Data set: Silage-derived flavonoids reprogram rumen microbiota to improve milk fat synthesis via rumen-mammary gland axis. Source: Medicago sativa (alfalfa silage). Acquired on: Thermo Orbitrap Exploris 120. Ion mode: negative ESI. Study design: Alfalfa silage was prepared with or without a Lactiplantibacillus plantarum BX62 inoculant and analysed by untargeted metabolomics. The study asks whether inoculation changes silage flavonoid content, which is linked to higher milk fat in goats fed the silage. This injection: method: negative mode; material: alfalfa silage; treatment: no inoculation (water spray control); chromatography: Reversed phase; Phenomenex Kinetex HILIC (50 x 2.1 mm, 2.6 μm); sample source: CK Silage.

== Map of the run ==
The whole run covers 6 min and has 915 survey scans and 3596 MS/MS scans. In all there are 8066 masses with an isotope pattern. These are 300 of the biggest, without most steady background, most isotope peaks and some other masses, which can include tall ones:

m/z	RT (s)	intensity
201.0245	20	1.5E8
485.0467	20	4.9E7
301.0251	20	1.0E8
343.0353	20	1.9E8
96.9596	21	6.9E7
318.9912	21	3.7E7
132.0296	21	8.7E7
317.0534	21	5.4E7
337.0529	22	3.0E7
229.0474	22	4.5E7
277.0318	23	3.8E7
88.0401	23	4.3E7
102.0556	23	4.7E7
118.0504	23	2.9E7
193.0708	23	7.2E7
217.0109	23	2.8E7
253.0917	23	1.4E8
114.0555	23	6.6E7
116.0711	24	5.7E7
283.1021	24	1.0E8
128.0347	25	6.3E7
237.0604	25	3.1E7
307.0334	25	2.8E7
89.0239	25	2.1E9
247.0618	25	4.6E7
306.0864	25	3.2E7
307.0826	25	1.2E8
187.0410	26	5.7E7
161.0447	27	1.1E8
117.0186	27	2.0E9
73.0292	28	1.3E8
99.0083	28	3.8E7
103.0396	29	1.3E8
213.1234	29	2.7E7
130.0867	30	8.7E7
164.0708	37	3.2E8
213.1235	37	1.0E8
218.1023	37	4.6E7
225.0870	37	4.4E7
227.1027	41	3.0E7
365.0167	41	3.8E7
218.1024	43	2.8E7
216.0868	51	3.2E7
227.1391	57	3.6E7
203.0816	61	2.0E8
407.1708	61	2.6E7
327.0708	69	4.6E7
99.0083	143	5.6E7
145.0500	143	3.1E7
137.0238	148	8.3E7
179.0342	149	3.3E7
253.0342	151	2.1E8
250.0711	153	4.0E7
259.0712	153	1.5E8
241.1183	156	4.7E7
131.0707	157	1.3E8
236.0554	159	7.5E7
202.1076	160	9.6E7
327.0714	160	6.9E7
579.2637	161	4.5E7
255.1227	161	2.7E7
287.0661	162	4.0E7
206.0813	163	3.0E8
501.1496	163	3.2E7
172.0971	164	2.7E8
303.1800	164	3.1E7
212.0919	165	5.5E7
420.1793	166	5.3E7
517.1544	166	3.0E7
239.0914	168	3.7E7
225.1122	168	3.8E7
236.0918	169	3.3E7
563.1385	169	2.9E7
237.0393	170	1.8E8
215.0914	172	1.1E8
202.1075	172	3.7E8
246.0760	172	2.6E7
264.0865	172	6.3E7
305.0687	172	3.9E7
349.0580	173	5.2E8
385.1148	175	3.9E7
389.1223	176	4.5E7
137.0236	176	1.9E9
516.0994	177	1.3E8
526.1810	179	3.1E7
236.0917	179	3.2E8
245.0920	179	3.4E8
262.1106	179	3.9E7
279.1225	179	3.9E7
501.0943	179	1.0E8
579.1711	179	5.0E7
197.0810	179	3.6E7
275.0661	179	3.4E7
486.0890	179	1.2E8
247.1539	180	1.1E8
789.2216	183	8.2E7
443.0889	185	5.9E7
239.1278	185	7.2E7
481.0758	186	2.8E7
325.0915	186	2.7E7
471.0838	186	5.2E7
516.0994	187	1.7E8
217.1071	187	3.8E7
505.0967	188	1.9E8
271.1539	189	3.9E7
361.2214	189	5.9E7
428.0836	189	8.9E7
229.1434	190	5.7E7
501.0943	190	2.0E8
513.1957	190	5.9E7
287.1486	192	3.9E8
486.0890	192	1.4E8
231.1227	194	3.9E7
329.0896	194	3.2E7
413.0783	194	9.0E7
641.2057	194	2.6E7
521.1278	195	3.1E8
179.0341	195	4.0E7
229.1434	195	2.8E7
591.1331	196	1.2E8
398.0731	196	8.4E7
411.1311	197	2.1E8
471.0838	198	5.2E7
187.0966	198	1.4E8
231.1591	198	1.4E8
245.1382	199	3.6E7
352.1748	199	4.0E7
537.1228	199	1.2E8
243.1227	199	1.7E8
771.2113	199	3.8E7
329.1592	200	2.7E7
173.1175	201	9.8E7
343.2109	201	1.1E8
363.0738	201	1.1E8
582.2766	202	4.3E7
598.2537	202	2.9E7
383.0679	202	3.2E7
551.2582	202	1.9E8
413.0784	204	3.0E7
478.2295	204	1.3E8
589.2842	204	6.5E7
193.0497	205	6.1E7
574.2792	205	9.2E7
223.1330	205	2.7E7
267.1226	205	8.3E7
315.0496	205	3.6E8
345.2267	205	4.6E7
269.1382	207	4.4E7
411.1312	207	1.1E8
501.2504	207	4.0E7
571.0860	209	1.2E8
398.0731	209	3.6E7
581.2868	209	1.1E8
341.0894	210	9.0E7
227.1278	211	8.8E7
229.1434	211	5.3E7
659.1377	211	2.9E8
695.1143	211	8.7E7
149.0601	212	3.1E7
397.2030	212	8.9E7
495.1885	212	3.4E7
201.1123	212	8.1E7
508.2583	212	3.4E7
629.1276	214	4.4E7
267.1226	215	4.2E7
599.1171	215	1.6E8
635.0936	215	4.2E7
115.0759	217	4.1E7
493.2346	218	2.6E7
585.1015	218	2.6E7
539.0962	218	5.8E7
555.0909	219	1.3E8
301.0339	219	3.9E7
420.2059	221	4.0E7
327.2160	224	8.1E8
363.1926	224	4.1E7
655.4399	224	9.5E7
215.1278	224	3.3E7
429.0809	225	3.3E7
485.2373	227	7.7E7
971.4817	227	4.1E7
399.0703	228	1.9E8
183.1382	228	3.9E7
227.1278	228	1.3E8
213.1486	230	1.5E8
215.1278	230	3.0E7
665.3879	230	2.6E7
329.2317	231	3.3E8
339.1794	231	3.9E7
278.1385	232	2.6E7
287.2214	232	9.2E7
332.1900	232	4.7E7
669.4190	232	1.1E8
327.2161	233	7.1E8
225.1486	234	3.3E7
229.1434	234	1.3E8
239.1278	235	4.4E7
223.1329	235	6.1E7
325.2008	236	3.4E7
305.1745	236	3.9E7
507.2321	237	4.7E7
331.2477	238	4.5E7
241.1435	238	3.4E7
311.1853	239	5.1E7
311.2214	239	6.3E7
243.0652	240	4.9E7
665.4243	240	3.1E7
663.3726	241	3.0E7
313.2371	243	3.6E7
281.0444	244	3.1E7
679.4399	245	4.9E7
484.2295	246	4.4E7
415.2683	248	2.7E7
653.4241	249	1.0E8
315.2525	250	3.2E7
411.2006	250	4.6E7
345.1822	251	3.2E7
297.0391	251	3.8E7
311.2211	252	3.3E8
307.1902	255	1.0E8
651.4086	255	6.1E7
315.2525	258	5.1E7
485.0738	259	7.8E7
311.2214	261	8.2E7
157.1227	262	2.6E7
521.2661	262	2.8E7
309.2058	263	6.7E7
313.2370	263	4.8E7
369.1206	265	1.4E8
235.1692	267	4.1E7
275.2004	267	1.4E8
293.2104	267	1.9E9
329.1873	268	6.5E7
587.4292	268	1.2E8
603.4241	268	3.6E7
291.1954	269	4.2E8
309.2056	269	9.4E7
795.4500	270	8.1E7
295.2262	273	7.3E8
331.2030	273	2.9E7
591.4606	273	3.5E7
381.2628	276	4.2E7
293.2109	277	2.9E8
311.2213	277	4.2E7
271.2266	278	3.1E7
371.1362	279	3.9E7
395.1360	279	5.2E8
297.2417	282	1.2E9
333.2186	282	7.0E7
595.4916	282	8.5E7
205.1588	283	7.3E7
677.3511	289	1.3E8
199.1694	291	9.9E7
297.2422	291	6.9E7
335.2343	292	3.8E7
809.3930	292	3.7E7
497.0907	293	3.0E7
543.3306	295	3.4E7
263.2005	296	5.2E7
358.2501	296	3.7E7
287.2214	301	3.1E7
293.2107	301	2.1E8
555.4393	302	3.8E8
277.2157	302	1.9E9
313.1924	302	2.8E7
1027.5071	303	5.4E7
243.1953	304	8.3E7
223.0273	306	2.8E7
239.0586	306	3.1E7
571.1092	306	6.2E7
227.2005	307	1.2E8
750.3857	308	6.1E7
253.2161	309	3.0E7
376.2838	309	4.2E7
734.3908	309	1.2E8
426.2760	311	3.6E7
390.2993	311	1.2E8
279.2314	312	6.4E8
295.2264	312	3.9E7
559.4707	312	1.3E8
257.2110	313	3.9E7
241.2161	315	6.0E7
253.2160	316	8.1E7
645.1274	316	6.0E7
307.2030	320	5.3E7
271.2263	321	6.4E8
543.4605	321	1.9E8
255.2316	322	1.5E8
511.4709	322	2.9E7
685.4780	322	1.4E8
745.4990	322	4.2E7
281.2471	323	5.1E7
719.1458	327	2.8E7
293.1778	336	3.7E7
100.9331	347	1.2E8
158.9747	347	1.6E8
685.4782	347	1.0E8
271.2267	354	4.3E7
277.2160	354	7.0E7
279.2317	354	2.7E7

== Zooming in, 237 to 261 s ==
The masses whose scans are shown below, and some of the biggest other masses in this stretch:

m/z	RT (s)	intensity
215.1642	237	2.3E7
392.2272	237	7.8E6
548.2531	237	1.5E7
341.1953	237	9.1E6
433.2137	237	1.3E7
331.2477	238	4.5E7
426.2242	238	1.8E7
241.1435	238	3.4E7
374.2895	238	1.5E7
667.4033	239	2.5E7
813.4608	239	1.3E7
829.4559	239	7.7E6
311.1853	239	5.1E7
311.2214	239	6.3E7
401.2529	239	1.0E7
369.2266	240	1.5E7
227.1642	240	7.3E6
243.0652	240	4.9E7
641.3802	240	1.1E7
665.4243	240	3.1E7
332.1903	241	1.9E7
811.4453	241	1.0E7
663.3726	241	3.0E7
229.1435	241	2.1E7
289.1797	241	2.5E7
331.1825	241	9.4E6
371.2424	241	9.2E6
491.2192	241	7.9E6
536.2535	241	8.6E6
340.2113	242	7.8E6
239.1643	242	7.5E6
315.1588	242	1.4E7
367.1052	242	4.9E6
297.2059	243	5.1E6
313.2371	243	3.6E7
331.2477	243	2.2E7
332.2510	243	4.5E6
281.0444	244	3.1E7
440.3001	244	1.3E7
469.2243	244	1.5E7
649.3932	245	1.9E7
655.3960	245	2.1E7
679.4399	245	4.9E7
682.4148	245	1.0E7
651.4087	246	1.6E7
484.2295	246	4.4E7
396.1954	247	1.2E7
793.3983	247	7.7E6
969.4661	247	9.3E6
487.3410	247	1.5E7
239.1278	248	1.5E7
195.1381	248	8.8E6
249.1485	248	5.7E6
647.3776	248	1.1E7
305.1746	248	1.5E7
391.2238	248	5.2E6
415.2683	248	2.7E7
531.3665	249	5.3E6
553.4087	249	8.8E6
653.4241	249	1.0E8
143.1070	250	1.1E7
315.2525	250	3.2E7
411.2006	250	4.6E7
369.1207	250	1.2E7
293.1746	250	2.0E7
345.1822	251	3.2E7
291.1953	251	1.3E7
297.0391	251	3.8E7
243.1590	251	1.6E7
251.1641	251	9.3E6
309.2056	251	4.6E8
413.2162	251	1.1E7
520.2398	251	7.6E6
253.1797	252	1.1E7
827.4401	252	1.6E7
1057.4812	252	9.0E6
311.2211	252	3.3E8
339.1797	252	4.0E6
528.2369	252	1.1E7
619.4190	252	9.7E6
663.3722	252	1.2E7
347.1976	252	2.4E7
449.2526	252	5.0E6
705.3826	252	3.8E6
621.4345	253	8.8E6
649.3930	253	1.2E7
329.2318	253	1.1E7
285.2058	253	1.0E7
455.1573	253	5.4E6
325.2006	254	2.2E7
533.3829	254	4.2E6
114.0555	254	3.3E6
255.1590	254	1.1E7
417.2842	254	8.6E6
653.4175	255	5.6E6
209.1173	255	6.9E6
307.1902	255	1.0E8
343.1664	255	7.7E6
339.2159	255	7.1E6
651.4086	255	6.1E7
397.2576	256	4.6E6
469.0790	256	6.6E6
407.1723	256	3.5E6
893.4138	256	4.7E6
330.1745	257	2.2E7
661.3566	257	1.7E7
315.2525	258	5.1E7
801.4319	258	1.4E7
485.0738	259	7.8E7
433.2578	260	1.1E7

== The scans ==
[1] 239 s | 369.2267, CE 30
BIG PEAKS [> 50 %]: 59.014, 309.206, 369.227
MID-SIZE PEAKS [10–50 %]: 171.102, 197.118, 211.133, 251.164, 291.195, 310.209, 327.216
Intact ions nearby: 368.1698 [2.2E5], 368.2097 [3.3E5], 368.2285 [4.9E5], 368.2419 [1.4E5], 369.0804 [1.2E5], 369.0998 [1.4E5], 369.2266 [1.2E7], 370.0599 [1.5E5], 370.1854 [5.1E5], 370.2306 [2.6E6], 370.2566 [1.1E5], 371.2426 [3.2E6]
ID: Ion formula C20H33O6-; adduct and structure open.
Fragment ions: m/z 59.014 C2H3O2- | m/z 171.102 C9H15O3- | m/z 197.118 C11H17O3- | m/z 211.133 C12H19O3- | m/z 251.164 C15H23O3- | m/z 291.195 C18H27O3- | m/z 309.206 C18H29O4- | m/z 327.216 C18H31O5- | m/z 369.227 precursor

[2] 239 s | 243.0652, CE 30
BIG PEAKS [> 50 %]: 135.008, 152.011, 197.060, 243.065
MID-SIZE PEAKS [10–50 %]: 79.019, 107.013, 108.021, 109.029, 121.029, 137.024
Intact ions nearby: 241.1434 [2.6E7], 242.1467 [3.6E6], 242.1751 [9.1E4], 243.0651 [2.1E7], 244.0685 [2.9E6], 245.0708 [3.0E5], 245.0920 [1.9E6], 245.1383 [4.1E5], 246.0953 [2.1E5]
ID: Ion formula C14H11O4-; adduct and structure open. Likely class: Benzene and substituted derivatives.
Fragment ions: m/z 79.019 C5H3O- | m/z 108.021 C6H4O2-• | m/z 109.029 C6H5O2- | m/z 121.029 C7H5O2- | m/z 137.024 C7H5O3- | m/z 152.011 C7H4O4-• | m/z 197.060 C13H9O2- | m/z 243.065 precursor

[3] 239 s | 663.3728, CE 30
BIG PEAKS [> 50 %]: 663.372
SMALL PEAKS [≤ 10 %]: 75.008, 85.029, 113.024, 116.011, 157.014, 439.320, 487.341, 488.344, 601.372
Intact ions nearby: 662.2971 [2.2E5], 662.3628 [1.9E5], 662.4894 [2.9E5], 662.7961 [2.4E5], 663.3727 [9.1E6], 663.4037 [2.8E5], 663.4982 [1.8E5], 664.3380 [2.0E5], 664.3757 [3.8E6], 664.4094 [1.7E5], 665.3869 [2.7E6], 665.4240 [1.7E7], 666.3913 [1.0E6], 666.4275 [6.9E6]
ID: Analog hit: Olean-12-en-28-oic acid, 3-(beta-D-glucopyranuronosyloxy)-23-hydroxy-, (3beta,5xi,9xi,18xi)- | CC1(C)CCC2(C(=O)O)CCC3(C)C(=CCC4C5(C)CCC(OC6OC(C(=O)O)C(O)C(O)C6O)C(C)(CO)C5CCC43C)C2C1 | [M-H]- | delta +15.9949 | +O. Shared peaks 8, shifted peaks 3. That gives C36H56O11 ([M-H]-). Suggests an extra oxygen (hydroxylated or oxidized form). Treat the relationship as a lead only.
Fragment ions: m/z 75.008 C2H3O3- | m/z 85.029 C4H5O2- | m/z 113.024 C5H5O3- | m/z 157.014 C6H5O5- | m/z 439.320 C29H43O3- | m/z 487.341 C30H47O5- | m/z 663.372 precursor

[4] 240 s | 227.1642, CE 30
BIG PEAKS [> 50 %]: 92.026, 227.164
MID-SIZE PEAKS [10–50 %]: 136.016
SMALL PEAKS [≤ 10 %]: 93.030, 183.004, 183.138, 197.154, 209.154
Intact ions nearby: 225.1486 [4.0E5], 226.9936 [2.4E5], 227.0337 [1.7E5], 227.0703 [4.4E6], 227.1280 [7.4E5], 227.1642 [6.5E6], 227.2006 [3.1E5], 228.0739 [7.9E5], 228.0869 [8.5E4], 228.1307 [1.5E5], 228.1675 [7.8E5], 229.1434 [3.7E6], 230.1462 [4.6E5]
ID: Ion C13H23O3-, likely [M-H]- of C13H24O3; structure open.
Fragment ions: m/z 92.026 C6H4O-• | m/z 183.138 C11H19O2- | m/z 197.154 C12H21O2- | m/z 209.154 C13H21O2- | m/z 227.164 precursor

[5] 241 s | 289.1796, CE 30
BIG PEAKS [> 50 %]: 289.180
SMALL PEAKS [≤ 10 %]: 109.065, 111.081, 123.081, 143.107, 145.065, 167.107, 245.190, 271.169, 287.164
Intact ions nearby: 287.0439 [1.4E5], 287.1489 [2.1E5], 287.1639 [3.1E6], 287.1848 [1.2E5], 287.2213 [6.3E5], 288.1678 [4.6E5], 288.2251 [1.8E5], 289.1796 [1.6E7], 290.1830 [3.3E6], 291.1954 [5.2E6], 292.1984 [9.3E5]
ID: Ion formula C18H25O3-; adduct and structure open.
Fragment ions: m/z 109.065 C7H9O- | m/z 111.081 C7H11O- | m/z 123.081 C8H11O- | m/z 143.107 C8H15O2- | m/z 145.065 C10H9O- | m/z 167.107 C10H15O2- | m/z 245.190 C17H25O- | m/z 271.169 C18H23O2- | m/z 289.180 precursor

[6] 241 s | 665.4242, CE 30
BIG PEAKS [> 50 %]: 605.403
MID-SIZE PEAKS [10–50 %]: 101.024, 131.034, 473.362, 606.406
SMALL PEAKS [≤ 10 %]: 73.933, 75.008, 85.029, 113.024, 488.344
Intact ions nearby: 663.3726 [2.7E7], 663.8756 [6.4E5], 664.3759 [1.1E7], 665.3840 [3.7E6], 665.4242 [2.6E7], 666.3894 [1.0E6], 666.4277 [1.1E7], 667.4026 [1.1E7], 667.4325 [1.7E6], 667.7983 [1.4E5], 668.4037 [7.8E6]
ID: Ion formula C37H61O10-; adduct and structure open.
Fragment ions: m/z 75.008 C2H3O3- | m/z 85.029 C4H5O2- | m/z 101.024 C4H5O3- | m/z 113.024 C5H5O3- | m/z 131.034 C5H7O4- | m/z 473.362 C30H49O4- | m/z 605.403 C35H57O8-

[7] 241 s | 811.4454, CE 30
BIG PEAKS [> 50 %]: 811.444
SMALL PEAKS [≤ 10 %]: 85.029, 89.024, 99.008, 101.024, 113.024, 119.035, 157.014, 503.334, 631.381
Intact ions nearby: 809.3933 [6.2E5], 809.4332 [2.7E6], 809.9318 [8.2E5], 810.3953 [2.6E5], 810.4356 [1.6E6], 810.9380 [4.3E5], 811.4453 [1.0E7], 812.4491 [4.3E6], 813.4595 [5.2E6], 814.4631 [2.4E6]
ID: Ion formula C42H67O15-; adduct and structure open. Likely class: Prenol lipids.
Fragment ions: m/z 85.029 C4H5O2- | m/z 89.024 C3H5O3- | m/z 99.008 C4H3O3- | m/z 101.024 C4H5O3- | m/z 113.024 C5H5O3- | m/z 119.035 C4H7O4- | m/z 157.014 C6H5O5- | m/z 503.334 C30H47O6- | m/z 811.444 precursor

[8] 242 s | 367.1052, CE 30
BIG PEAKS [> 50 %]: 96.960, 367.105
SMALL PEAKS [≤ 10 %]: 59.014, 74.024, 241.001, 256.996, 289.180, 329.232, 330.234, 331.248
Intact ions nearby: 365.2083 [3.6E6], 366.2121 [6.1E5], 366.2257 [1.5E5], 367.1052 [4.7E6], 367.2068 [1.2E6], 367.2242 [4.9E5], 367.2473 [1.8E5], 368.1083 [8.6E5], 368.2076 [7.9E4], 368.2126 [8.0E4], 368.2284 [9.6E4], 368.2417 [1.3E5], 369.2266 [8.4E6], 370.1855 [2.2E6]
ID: Ion C14H23O9S-, likely [M-H]- of C14H24O9S; structure open.
Fragment ions: m/z 96.960 HO4S- | m/z 256.996 C6H9O9S- | m/z 367.105 precursor

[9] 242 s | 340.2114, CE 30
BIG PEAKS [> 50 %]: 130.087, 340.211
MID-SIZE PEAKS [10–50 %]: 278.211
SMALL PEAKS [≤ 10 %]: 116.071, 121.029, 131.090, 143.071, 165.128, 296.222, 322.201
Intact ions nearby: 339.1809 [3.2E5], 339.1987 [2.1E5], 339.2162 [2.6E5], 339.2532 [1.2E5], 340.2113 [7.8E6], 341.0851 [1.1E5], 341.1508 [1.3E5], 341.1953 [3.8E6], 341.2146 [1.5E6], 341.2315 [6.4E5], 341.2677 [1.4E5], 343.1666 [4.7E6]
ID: Ion C18H30NO5-, likely [M-H]- of C18H31NO5; structure open. Likely class: Carboxylic acids and derivatives.
Fragment ions: m/z 130.087 C6H12NO2- | m/z 165.128 C11H17O- | m/z 278.211 C17H28NO2- | m/z 296.222 C17H30NO3- | m/z 322.201 C18H28NO4- | m/z 340.211 precursor

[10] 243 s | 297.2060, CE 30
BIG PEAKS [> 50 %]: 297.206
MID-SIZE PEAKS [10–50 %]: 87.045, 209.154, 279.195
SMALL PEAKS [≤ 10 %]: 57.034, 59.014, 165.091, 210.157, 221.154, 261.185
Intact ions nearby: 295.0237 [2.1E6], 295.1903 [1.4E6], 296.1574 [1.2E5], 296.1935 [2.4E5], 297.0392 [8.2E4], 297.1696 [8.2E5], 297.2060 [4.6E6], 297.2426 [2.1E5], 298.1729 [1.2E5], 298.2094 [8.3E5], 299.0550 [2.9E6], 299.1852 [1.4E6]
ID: Ion formula C17H29O4-; adduct and structure open.
Fragment ions: m/z 57.034 C3H5O- | m/z 59.014 C2H3O2- | m/z 87.045 C4H7O2- | m/z 165.091 C10H13O2- | m/z 209.154 C13H21O2- | m/z 221.154 C14H21O2- | m/z 261.185 C17H25O2- | m/z 279.195 C17H27O3- | m/z 297.206 precursor

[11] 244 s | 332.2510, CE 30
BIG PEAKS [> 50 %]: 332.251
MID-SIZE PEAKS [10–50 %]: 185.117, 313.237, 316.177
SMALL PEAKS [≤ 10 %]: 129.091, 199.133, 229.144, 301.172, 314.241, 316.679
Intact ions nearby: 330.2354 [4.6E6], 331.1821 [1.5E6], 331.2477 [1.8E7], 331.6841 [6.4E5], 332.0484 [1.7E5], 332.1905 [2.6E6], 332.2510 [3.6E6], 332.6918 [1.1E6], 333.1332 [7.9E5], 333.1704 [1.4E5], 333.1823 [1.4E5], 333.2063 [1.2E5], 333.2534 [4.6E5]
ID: Ion C18H35O5-, likely [M-H]- of C18H36O5; structure open. What was isolated is the M+1 isotope of that ion. The spectrum may be mixed.

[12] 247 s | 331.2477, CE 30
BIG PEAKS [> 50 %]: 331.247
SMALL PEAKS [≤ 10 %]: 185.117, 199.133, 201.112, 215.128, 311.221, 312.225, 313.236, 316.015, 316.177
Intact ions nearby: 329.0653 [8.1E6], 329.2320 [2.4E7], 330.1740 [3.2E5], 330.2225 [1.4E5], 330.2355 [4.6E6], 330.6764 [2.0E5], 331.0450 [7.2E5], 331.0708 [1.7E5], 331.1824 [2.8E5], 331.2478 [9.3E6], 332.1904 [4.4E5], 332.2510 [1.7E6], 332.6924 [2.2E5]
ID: Tentatively 9,10,12-trihydroxyoctadecanoic acid, CCCCCCC(O)CC(O)C(O)CCCCCCCC(=O)O or a related isomer (C18H36O5, [M-H]-). Likely class: Fatty Acyls.
Fragment ions: m/z 185.117 C10H17O3- | m/z 199.133 C11H19O3- | m/z 201.112 C10H17O4- | m/z 215.128 C11H19O4- | m/z 313.236 C18H33O4- | m/z 331.247 precursor
Chance of each structure for C18H36O5 [M-H]-: 0.21 9,10,12-trihydroxyoctadecanoic acid, CCCCCCC(O)CC(O)C(O)CCCCCCCC(=O)O | 0.05 Isophloionolic acid, O=C(O)CCCCCCCC(O)C(O)CCCCCCCCO | 0.04 9,10,15-trihydroxyoctadecanoic acid, CCCC(O)CCCCC(O)C(O)CCCCCCCC(=O)O | 0.70 none of these

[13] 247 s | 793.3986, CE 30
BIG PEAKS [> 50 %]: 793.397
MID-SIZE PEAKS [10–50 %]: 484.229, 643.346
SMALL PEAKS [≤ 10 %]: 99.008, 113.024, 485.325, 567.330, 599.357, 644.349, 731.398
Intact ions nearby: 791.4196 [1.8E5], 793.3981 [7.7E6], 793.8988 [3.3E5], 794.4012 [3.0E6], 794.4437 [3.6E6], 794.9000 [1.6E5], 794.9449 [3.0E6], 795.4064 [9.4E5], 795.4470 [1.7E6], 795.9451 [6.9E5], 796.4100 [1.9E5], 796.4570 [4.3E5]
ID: Ion C41H61O15-, likely [M-H]- of C41H62O15; structure open.
Fragment ions: m/z 99.008 C4H3O3- | m/z 113.024 C5H5O3- | m/z 484.229 C24H36O10-• | m/z 485.325 C30H45O5- | m/z 567.330 C34H47O7- | m/z 599.357 C35H51O8- | m/z 643.346 C36H51O10- | m/z 731.398 C40H59O12- | m/z 793.397 precursor

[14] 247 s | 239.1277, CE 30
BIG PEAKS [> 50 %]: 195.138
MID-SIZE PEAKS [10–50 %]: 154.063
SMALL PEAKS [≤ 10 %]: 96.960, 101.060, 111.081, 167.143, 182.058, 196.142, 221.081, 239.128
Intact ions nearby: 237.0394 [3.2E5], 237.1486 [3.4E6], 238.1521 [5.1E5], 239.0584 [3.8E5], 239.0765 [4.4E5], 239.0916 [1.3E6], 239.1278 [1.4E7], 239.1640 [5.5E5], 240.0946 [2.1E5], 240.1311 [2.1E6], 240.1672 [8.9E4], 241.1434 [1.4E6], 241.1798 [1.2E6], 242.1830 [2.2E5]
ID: Ion C13H19O4-, likely [M-H]- of C13H20O4; structure open.
Fragment ions: m/z 101.060 C5H9O2- | m/z 154.063 C8H10O3-• | m/z 167.143 C11H19O- | m/z 195.138 C12H19O2- | m/z 239.128 precursor
Chance of each structure for C13H20O4 [M-H]-: 0.07 CC(C)CC(=O)C1=C(O)C(CC(C)C)OC1=O | 0.07 CC(C)(C)C(=O)C1(O)OC(=O)C=C1C(C)(C)C (in silico) | 0.86 none of these

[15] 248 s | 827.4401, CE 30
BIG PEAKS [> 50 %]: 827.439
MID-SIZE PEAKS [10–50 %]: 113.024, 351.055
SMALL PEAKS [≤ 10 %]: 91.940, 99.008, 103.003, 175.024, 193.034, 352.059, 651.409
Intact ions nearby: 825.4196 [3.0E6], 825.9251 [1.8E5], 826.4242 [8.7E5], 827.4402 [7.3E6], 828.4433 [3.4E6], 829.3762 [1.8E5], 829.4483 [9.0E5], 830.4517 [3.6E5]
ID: Ion C42H67O16-, likely [M-H]- of C42H68O16; structure open.
Fragment ions: m/z 99.008 C4H3O3- | m/z 103.003 C3H3O4- | m/z 113.024 C5H5O3- | m/z 175.024 C6H7O6- | m/z 193.034 C6H9O7- | m/z 351.055 C12H15O12- | m/z 651.409 C36H59O10- | m/z 827.439 precursor

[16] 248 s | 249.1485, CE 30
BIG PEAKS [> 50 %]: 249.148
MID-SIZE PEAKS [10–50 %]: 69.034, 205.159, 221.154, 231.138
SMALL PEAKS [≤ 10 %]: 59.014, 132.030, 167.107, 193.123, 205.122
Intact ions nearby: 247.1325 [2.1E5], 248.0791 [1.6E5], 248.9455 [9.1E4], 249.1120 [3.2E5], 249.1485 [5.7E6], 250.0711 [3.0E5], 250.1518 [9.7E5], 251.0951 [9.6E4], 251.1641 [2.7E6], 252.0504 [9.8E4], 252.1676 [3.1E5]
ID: Ion formula C15H21O3-; adduct and structure open. Likely class: Fatty Acyls.
Fragment ions: m/z 59.014 C2H3O2- | m/z 69.034 C4H5O- | m/z 167.107 C10H15O2- | m/z 193.123 C12H17O2- | m/z 205.122 C13H17O2- | m/z 205.159 C14H21O- | m/z 221.154 C14H21O2- | m/z 231.138 C15H19O2- | m/z 249.148 precursor

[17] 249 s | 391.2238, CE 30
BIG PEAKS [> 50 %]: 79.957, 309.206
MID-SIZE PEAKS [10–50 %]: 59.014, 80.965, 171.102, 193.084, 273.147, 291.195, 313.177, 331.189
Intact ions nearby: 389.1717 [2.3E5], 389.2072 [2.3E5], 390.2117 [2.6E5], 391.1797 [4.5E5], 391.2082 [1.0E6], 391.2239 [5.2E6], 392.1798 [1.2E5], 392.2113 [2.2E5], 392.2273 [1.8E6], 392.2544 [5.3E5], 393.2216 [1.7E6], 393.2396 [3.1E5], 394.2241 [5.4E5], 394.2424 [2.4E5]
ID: Ion formula C20H36ClO5-; adduct and structure open. Another ion of the same compound would help confirm this.
Fragment ions: m/z 59.014 C2H3O2- | m/z 171.102 C9H15O3- | m/z 291.195 C18H27O3- | m/z 309.206 C18H29O4- | m/z 313.177 C14H30ClO5-

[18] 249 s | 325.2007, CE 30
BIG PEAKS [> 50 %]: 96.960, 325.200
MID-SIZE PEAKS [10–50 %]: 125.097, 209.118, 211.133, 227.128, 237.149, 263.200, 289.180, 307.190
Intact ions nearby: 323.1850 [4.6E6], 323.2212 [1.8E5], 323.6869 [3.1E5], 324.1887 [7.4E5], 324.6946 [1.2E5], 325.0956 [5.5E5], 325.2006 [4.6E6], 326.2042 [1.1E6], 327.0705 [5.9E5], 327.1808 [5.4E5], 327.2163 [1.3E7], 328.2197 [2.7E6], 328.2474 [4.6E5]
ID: Ion formula C18H29O5-; adduct and structure open. Possibly formed in the source.
Fragment ions: m/z 125.097 C8H13O- | m/z 209.118 C12H17O3- | m/z 211.133 C12H19O3- | m/z 227.128 C12H19O4- | m/z 237.149 C14H21O3- | m/z 263.200 C17H27O2- | m/z 289.180 C18H25O3- | m/z 307.190 C18H27O4- | m/z 325.200 precursor

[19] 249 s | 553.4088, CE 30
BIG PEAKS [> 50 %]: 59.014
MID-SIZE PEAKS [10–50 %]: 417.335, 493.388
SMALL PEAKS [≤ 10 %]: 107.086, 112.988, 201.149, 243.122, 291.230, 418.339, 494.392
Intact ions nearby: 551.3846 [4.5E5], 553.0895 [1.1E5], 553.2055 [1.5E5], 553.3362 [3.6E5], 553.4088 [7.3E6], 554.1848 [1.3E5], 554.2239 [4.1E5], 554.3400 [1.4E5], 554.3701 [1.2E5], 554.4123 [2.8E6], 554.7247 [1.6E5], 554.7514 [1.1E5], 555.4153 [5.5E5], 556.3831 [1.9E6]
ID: Best ion formula, uncertain: C32H57O7-.
Fragment ions: m/z 59.014 C2H3O2- | m/z 417.335 C27H45O3- | m/z 493.388 C30H53O5-

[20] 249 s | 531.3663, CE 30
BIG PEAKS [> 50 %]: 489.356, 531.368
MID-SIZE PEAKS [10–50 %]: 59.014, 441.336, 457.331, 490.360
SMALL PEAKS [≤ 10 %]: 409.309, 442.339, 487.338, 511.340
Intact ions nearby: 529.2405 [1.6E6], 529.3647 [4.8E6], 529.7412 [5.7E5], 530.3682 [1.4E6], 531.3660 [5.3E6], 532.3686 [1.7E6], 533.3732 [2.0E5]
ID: Ion formula C32H51O6-; adduct and structure open.
Fragment ions: m/z 59.014 C2H3O2- | m/z 409.309 C28H41O2- | m/z 441.336 C29H45O3- | m/z 457.331 C29H45O4- | m/z 489.356 C30H49O5- | m/z 531.368 precursor

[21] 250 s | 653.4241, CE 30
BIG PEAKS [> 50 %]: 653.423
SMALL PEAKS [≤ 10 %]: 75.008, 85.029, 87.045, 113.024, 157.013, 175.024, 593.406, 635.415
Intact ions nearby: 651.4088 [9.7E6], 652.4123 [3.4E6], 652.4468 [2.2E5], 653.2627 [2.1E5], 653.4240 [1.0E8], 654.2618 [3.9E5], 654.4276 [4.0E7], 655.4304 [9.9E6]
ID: Ion formula C36H61O10-; adduct and structure open.
Fragment ions: m/z 75.008 C2H3O3- | m/z 85.029 C4H5O2- | m/z 87.045 C4H7O2- | m/z 113.024 C5H5O3- | m/z 157.013 C6H5O5- | m/z 175.024 C6H7O6- | m/z 635.415 C36H59O9- | m/z 653.423 precursor

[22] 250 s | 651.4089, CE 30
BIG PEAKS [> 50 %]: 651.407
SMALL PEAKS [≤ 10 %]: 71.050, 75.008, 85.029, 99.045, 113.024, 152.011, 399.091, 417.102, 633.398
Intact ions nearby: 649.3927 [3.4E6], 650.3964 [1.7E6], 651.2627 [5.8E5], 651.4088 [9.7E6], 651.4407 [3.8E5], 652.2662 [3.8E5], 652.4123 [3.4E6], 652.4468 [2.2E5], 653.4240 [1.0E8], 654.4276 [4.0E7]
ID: Ion C36H59O10-, likely [M-H]- of C36H60O10; structure open.
Fragment ions: m/z 71.050 C4H7O- | m/z 75.008 C2H3O3- | m/z 85.029 C4H5O2- | m/z 99.045 C5H7O2- | m/z 113.024 C5H5O3- | m/z 152.011 C7H4O4-• | m/z 633.398 C36H57O9- | m/z 651.407 precursor

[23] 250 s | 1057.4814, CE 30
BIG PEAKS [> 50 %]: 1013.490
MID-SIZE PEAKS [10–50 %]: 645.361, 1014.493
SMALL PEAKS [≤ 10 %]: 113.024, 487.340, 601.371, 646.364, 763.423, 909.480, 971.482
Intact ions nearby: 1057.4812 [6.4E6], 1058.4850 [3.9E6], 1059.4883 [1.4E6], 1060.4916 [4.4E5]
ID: Ion formula C51H77O23-; adduct and structure open.
Fragment ions: m/z 601.371 C35H53O8- | m/z 645.361 C36H53O10- | m/z 909.480 C47H73O17- | m/z 1013.490 C50H77O21-

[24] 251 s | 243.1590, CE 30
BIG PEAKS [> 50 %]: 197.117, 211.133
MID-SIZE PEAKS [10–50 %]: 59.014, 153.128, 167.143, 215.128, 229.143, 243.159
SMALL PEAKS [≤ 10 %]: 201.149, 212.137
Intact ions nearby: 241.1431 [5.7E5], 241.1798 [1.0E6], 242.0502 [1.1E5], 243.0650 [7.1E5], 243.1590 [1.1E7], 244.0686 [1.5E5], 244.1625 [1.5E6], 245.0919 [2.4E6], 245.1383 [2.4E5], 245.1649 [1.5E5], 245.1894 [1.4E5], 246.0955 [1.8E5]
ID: Ion C13H23O4-, likely [M-H]- of C13H24O4; structure open.
Fragment ions: m/z 59.014 C2H3O2- | m/z 153.128 C10H17O- | m/z 167.143 C11H19O- | m/z 197.117 C11H17O3- | m/z 201.149 C11H21O3- | m/z 211.133 C12H19O3- | m/z 215.128 C11H19O4- | m/z 229.143 C12H21O4- | m/z 243.159 precursor
Chance of each structure for C13H24O4 [M-H]-: 0.13 12-methoxy-12-oxododecanoic acid, COC(=O)CCCCCCCCCCC(=O)O | 0.87 none of these

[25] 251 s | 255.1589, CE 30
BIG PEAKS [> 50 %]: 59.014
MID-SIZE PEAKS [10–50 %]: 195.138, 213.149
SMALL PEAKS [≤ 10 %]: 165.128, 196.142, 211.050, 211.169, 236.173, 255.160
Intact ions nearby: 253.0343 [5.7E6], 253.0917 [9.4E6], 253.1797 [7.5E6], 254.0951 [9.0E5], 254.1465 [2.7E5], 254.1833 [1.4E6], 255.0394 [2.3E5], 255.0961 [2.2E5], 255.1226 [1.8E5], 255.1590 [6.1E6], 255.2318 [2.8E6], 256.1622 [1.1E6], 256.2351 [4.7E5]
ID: Ion formula C14H23O4-; adduct and structure open.
Fragment ions: m/z 59.014 C2H3O2- | m/z 195.138 C12H19O2- | m/z 213.149 C12H21O3- | m/z 255.160 precursor

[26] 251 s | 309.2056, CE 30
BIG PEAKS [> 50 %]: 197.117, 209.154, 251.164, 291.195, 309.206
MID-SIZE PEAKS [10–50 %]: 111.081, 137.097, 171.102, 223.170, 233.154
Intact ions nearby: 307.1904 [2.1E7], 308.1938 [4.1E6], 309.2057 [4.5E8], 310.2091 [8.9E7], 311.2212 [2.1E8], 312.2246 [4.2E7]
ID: Ion formula C18H29O4-; adduct and structure open.
Fragment ions: m/z 111.081 C7H11O- | m/z 137.097 C9H13O- | m/z 171.102 C9H15O3- | m/z 197.117 C11H17O3- | m/z 209.154 C13H21O2- | m/z 223.170 C14H23O2- | m/z 233.154 C15H21O2- | m/z 251.164 C15H23O3- | m/z 291.195 C18H27O3- | m/z 309.206 precursor

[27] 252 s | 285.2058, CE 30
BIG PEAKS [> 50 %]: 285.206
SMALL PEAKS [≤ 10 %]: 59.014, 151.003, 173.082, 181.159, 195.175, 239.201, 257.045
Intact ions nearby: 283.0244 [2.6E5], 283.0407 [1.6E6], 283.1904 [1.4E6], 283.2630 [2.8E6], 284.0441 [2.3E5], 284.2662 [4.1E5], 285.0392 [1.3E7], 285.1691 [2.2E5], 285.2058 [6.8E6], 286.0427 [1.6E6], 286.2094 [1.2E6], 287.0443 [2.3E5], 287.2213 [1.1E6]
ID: Ion formula C16H29O4-; adduct and structure open.
Fragment ions: m/z 59.014 C2H3O2- | m/z 173.082 C8H13O4- | m/z 181.159 C12H21O- | m/z 195.175 C13H23O- | m/z 239.201 C15H27O2- | m/z 285.206 precursor

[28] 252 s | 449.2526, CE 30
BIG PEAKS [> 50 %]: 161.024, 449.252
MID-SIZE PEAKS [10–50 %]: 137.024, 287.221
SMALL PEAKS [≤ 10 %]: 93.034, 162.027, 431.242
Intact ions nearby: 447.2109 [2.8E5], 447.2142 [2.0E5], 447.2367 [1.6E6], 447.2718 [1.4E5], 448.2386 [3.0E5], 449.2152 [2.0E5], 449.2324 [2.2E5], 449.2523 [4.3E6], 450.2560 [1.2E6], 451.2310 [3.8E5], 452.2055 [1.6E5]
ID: Ion C25H37O7-, likely [M-H]- of C25H38O7; structure open. Likely class: Cinnamic acids and derivatives.
Fragment ions: m/z 137.024 C7H5O3- | m/z 161.024 C9H5O3- | m/z 287.221 C16H31O4- | m/z 431.242 C25H35O6- | m/z 449.252 precursor

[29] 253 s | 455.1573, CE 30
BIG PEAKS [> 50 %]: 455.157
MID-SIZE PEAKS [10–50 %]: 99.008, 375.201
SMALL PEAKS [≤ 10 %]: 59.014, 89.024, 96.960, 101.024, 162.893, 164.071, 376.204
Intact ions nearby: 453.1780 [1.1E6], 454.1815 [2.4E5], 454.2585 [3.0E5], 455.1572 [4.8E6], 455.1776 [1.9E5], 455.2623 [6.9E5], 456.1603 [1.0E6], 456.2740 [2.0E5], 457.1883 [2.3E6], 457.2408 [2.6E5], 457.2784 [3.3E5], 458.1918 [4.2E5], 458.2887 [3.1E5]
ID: Ion C18H31O11S-, likely [M-H]- of C18H32O11S; structure open. Likely class: Fatty Acyls.
Fragment ions: m/z 59.014 C2H3O2- | m/z 89.024 C3H5O3- | m/z 96.960 HO4S- | m/z 99.008 C4H3O3- | m/z 101.024 C4H5O3- | m/z 375.201 C18H31O8- | m/z 455.157 precursor

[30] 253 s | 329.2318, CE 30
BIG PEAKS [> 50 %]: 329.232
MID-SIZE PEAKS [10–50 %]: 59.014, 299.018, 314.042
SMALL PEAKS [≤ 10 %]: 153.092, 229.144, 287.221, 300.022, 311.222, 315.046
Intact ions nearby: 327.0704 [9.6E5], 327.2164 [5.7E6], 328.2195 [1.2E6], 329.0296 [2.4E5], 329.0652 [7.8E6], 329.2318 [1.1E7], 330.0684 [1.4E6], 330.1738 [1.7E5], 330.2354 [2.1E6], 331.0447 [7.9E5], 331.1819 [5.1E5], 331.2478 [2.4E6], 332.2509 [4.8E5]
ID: Ion C18H33O5-, likely [M-H]- of C18H34O5; structure open.

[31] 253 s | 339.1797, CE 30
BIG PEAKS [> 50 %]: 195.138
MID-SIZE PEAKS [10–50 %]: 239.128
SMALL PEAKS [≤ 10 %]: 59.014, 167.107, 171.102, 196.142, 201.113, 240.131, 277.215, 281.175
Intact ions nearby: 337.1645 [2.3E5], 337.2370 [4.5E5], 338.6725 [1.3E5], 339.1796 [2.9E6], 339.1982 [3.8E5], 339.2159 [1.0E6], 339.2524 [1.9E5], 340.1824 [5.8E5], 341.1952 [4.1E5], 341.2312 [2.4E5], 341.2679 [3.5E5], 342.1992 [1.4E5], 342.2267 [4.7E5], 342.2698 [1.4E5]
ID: Ion formula C18H27O6-; adduct and structure open.
Fragment ions: m/z 171.102 C9H15O3- | m/z 195.138 C12H19O2- | m/z 239.128 C13H19O4- | m/z 281.175 C16H25O4-

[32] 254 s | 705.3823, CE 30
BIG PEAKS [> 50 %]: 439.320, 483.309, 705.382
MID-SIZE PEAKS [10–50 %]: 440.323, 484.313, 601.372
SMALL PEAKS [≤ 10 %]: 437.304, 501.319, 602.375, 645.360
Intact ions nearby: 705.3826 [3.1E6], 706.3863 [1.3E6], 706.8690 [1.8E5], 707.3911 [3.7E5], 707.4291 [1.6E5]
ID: Ion C38H57O12-, likely [M-H]- of C38H58O12; structure open.
Fragment ions: m/z 439.320 C29H43O3- | m/z 483.309 C30H43O5- | m/z 501.319 C30H45O6- | m/z 601.372 C35H53O8- | m/z 705.382 precursor

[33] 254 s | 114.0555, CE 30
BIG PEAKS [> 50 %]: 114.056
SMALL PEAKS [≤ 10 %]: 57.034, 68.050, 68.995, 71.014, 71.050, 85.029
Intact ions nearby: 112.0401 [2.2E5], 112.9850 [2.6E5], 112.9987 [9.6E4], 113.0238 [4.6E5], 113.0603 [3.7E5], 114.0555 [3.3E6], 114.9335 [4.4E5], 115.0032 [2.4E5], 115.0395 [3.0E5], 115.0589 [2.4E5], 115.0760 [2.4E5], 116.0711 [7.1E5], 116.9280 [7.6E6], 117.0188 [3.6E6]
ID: Ion formula C5H8NO2-; adduct and structure open. Likely class: Carboxylic acids and derivatives.
Fragment ions: m/z 57.034 C3H5O- | m/z 68.050 C4H6N- | m/z 71.014 C3H3O2- | m/z 71.050 C4H7O- | m/z 85.029 C4H5O2- | m/z 114.056 precursor

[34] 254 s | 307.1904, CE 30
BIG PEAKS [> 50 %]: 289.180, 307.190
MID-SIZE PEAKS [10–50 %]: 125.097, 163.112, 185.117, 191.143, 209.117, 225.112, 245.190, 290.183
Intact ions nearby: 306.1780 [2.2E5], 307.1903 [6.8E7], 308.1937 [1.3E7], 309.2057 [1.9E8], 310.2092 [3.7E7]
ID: Ion formula C18H27O4-; adduct and structure open.
Fragment ions: m/z 125.097 C8H13O- | m/z 163.112 C11H15O- | m/z 185.117 C10H17O3- | m/z 191.143 C13H19O- | m/z 209.117 C12H17O3- | m/z 225.112 C12H17O4- | m/z 245.190 C17H25O- | m/z 289.180 C18H25O3- | m/z 307.190 precursor

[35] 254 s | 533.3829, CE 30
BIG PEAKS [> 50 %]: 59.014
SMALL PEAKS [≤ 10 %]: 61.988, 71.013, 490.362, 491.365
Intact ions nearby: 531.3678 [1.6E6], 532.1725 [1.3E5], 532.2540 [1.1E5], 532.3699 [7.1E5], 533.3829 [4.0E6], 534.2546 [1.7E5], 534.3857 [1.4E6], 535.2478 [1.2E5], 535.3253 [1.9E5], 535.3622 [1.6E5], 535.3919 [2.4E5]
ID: Ion formula C32H53O6-; adduct and structure open.
Fragment ions: m/z 59.014 C2H3O2-

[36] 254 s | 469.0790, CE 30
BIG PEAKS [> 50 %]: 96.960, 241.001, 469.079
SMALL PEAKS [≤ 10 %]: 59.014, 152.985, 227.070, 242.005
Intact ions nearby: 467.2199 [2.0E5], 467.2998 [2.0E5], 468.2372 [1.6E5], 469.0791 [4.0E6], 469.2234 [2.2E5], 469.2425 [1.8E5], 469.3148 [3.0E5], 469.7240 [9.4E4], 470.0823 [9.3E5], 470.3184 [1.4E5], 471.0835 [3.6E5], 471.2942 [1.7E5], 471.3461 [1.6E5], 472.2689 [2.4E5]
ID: Ion C20H21O11S-, likely [M-H]- of C20H22O11S; structure open.
Fragment ions: m/z 96.960 HO4S- | m/z 241.001 C6H9O8S- | m/z 469.079 precursor

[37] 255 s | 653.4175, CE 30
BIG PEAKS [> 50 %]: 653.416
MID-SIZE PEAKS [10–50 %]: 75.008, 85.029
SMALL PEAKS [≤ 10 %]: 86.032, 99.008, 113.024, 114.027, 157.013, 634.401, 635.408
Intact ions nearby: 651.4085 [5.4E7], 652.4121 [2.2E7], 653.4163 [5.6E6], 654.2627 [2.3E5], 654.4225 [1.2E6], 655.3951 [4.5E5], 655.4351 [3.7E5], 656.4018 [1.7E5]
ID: Mass differences fit H2O to 635.408. Fragments with one fitting formula: 157.013 C6H5O5-, 113.024 C5H5O3-, 99.008 C4H3O3-, 85.029 C4H5O2-, 75.008 C2H3O3-. Often a marker: 113.024 (hexuronic acid or hexose fragment); isomers are possible. Ranked ion formulas (unconfirmed): C35H61N2O7S- 0.15. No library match.

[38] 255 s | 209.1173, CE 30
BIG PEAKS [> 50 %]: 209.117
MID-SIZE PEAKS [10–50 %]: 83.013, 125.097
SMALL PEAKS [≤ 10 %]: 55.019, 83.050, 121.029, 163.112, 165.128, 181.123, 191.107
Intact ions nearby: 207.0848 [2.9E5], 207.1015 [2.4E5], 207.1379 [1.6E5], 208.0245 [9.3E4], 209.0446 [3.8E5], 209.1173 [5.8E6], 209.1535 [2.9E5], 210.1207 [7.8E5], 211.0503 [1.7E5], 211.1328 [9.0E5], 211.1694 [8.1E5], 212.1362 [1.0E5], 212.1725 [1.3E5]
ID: Appears at about the same time as scan 18, which has this ion among its fragments, so it may be a piece broken off in the ion source. Going by this scan only: Ion formula C12H17O3-; adduct and structure open.
Fragment ions: m/z 55.019 C3H3O- | m/z 83.013 C4H3O2- | m/z 83.050 C5H7O- | m/z 121.029 C7H5O2- | m/z 125.097 C8H13O- | m/z 163.112 C11H15O- | m/z 165.128 C11H17O- | m/z 181.123 C11H17O2- | m/z 191.107 C12H15O2- | m/z 209.117 precursor

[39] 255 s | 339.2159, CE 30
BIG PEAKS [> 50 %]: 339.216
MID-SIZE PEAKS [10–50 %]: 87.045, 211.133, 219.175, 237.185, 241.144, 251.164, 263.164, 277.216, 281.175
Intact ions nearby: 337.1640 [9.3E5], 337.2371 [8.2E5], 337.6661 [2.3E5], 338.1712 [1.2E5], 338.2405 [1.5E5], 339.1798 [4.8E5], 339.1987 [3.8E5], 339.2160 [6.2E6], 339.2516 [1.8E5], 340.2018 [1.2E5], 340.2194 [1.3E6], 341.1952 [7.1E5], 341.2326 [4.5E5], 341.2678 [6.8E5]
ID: Ion formula C19H31O5-; adduct and structure open.
Fragment ions: m/z 87.045 C4H7O2- | m/z 211.133 C12H19O3- | m/z 219.175 C15H23O- | m/z 237.185 C15H25O2- | m/z 241.144 C13H21O4- | m/z 251.164 C15H23O3- | m/z 263.164 C16H23O3- | m/z 277.216 C18H29O2- | m/z 281.175 C16H25O4- | m/z 339.216 precursor

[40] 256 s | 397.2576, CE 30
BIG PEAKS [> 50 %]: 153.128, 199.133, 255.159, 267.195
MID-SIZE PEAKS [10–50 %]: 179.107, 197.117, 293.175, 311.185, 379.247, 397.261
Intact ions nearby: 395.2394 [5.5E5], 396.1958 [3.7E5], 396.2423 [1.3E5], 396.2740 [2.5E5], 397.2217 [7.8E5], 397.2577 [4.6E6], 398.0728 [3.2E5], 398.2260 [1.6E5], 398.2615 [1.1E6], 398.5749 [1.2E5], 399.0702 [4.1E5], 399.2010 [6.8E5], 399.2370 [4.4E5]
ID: Ion C22H37O6-, likely [M-H]- of C22H38O6; structure open.
Fragment ions: m/z 153.128 C10H17O- | m/z 179.107 C11H15O2- | m/z 197.117 C11H17O3- | m/z 199.133 C11H19O3- | m/z 255.159 C14H23O4- | m/z 267.195 C16H27O3- | m/z 293.175 C17H25O4- | m/z 311.185 C17H27O5- | m/z 379.247 C22H35O5- | m/z 397.261 precursor

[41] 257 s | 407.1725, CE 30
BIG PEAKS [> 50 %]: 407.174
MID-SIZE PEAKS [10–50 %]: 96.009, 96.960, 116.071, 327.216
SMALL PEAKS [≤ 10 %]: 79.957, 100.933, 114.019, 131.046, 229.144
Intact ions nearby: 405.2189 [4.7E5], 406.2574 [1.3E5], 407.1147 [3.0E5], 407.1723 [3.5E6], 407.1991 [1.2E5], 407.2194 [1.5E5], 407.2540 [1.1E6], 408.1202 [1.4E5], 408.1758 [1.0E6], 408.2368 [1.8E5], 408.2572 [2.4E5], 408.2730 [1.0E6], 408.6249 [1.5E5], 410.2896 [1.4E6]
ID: Mass differences fit SO3 to 327.216. Fragments with one fitting formula: 116.071 C5H10NO2-, 114.019 C4H4NO3-, 96.009 C4H2NO2-. No formula scored well. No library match.

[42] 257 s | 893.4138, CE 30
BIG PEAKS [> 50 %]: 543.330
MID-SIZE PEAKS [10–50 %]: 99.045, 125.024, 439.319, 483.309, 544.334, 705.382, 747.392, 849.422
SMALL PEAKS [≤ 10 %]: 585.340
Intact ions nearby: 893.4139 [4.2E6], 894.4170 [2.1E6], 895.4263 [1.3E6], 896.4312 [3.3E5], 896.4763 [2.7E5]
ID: Ion C45H65O18-, likely [M-H]- of C45H66O18; structure open.
Fragment ions: m/z 99.045 C5H7O2- | m/z 125.024 C6H5O3- | m/z 439.319 C29H43O3- | m/z 483.309 C30H43O5- | m/z 543.330 C32H47O7- | m/z 585.340 C34H49O8- | m/z 705.382 C38H57O12- | m/z 747.392 C40H59O13- | m/z 849.422 C44H65O16-

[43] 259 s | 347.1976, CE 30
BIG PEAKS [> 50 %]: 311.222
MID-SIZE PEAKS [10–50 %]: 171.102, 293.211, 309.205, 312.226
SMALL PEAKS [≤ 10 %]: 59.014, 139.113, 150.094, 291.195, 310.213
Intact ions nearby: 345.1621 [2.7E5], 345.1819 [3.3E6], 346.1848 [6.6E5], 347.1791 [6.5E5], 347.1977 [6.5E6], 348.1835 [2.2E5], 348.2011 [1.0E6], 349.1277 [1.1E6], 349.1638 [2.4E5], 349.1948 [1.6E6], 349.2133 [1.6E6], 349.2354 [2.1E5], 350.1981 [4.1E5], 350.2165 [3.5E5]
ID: Ion C18H32ClO4-, likely [M+Cl]- of C18H32O4; structure open.
Fragment ions: m/z 59.014 C2H3O2- | m/z 139.113 C9H15O- | m/z 171.102 C9H15O3- | m/z 293.211 C18H29O3- | m/z 311.222 C18H31O4-

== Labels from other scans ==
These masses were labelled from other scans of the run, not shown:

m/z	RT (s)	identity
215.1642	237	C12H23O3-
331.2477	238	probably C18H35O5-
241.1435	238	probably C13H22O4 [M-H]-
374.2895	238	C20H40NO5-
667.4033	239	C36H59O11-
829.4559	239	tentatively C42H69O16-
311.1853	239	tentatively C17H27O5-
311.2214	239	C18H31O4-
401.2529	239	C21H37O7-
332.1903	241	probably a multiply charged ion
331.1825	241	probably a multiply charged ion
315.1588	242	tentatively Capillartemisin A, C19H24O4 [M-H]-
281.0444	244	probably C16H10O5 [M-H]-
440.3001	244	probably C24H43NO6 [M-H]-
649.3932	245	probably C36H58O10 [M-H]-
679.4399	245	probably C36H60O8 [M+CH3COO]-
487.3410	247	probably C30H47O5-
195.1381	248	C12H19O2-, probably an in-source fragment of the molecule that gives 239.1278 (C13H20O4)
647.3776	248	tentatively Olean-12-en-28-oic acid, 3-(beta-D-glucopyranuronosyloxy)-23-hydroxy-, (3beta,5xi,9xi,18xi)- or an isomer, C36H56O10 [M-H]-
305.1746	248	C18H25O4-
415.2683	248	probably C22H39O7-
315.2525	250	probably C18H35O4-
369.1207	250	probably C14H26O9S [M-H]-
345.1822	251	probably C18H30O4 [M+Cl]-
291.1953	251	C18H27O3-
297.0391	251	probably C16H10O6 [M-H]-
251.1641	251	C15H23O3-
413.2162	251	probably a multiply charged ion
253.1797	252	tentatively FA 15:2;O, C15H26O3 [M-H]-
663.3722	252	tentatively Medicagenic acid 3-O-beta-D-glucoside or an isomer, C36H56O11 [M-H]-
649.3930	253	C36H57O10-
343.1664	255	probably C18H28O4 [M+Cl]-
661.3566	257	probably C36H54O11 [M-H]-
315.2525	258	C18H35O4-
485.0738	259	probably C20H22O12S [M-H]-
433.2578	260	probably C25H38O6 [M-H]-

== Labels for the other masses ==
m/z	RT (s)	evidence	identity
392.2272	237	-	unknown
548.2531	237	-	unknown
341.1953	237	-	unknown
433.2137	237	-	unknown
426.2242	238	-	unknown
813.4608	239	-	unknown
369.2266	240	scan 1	C20H33O6-
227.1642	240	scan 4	probably C13H24O3 [M-H]-
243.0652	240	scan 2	C14H11O4-
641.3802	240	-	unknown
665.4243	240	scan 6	C37H61O10-
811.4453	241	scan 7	C42H67O15-
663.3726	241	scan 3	probably C36H56O11 [M-H]-
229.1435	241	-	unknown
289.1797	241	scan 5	C18H25O3-
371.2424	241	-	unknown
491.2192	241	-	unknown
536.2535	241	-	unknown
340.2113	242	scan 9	probably C18H31NO5 [M-H]-
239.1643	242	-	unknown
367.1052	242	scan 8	probably C14H24O9S [M-H]-
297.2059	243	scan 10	C17H29O4-
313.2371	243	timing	probably [M-H-H2O]- of the molecule that gives 331.2477 (tentatively 9,10,12-trihydroxyoctadecanoic acid or an isomer)
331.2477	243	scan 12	tentatively 9,10,12-trihydroxyoctadecanoic acid or an isomer, C18H36O5 [M-H]-
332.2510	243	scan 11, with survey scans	probably an isotope peak of 331.2477
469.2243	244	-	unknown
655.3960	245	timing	probably [M+Cl]- of the molecule that gives 679.4399 (C36H60O8)
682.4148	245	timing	probably [M+NO3]- of the molecule that gives 679.4399 (C36H60O8)
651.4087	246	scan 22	probably C36H60O10 [M-H]-
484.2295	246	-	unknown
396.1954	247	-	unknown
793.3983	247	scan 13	probably C41H62O15 [M-H]-
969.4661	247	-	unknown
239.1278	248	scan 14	probably C13H20O4 [M-H]-
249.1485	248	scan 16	C15H21O3-
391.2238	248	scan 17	probably C20H36ClO5-
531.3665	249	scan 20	C32H51O6-
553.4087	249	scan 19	tentatively C32H57O7-
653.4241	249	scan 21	C36H61O10-
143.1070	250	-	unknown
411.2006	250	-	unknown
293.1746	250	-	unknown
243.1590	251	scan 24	probably C13H24O4 [M-H]-
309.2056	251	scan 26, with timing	probably [M-H]- of the molecule that gives 345.1822 (C18H30O4)
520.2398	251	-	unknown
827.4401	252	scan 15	probably C42H68O16 [M-H]-
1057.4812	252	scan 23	C51H77O23-
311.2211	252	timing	probably [M-H]- of the molecule that gives 347.1976 (C18H32O4)
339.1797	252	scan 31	C18H27O6-
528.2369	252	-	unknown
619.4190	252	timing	probably [2M-H]- of the molecule that gives 345.1822 (C18H30O4)
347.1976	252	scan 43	probably C18H32O4 [M+Cl]-
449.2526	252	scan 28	probably C25H38O7 [M-H]-
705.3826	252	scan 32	probably C38H58O12 [M-H]-
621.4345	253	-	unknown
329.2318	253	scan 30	probably C18H34O5 [M-H]-
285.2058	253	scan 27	C16H29O4-
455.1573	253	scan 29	probably C18H32O11S [M-H]-
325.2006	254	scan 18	C18H29O5-
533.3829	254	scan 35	C32H53O6-
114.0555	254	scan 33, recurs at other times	C5H8NO2- (perhaps background, or a peak's tail)
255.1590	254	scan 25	C14H23O4-
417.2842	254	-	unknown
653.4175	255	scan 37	unknown
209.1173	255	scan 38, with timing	C12H17O3-, probably an in-source fragment of the molecule that gives 325.2006 (C18H29O5-)
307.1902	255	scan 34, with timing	probably [M-H]- of the molecule that gives 343.1664 (C18H28O4)
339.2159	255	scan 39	C19H31O5-
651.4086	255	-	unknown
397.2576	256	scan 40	probably C22H38O6 [M-H]-
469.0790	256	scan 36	probably C20H22O11S [M-H]-
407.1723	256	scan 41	unknown
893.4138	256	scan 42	probably C45H66O18 [M-H]-
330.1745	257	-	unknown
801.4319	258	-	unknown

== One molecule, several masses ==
- At 243 s, 2 masses probably come from one molecule, tentatively 9,10,12-trihydroxyoctadecanoic acid or an isomer (C18H36O5): 331.2477 [M-H]- and 313.2371 [M-H-H2O]-.
- At 245 s, 3 masses probably come from one molecule, C36H60O8: 679.4399 [M+CH3COO]-, 655.3960 [M+Cl]- and 682.4148 [M+NO3]-.
- At 248 s, 2 masses probably come from one molecule, C13H20O4: 239.1278 [M-H]- and 195.1381 fragment.
- At 251 s, 3 masses probably come from one molecule, C18H30O4: 345.1822 [M+Cl]-, 309.2056 [M-H]- and 619.4190 [2M-H]-.
- At 252 s, 2 masses probably come from one molecule, C18H32O4: 347.1976 [M+Cl]- and 311.2211 [M-H]-.
- At 255 s, 2 masses probably come from one molecule, C18H28O4: 343.1664 [M+Cl]- and 307.1902 [M-H]-.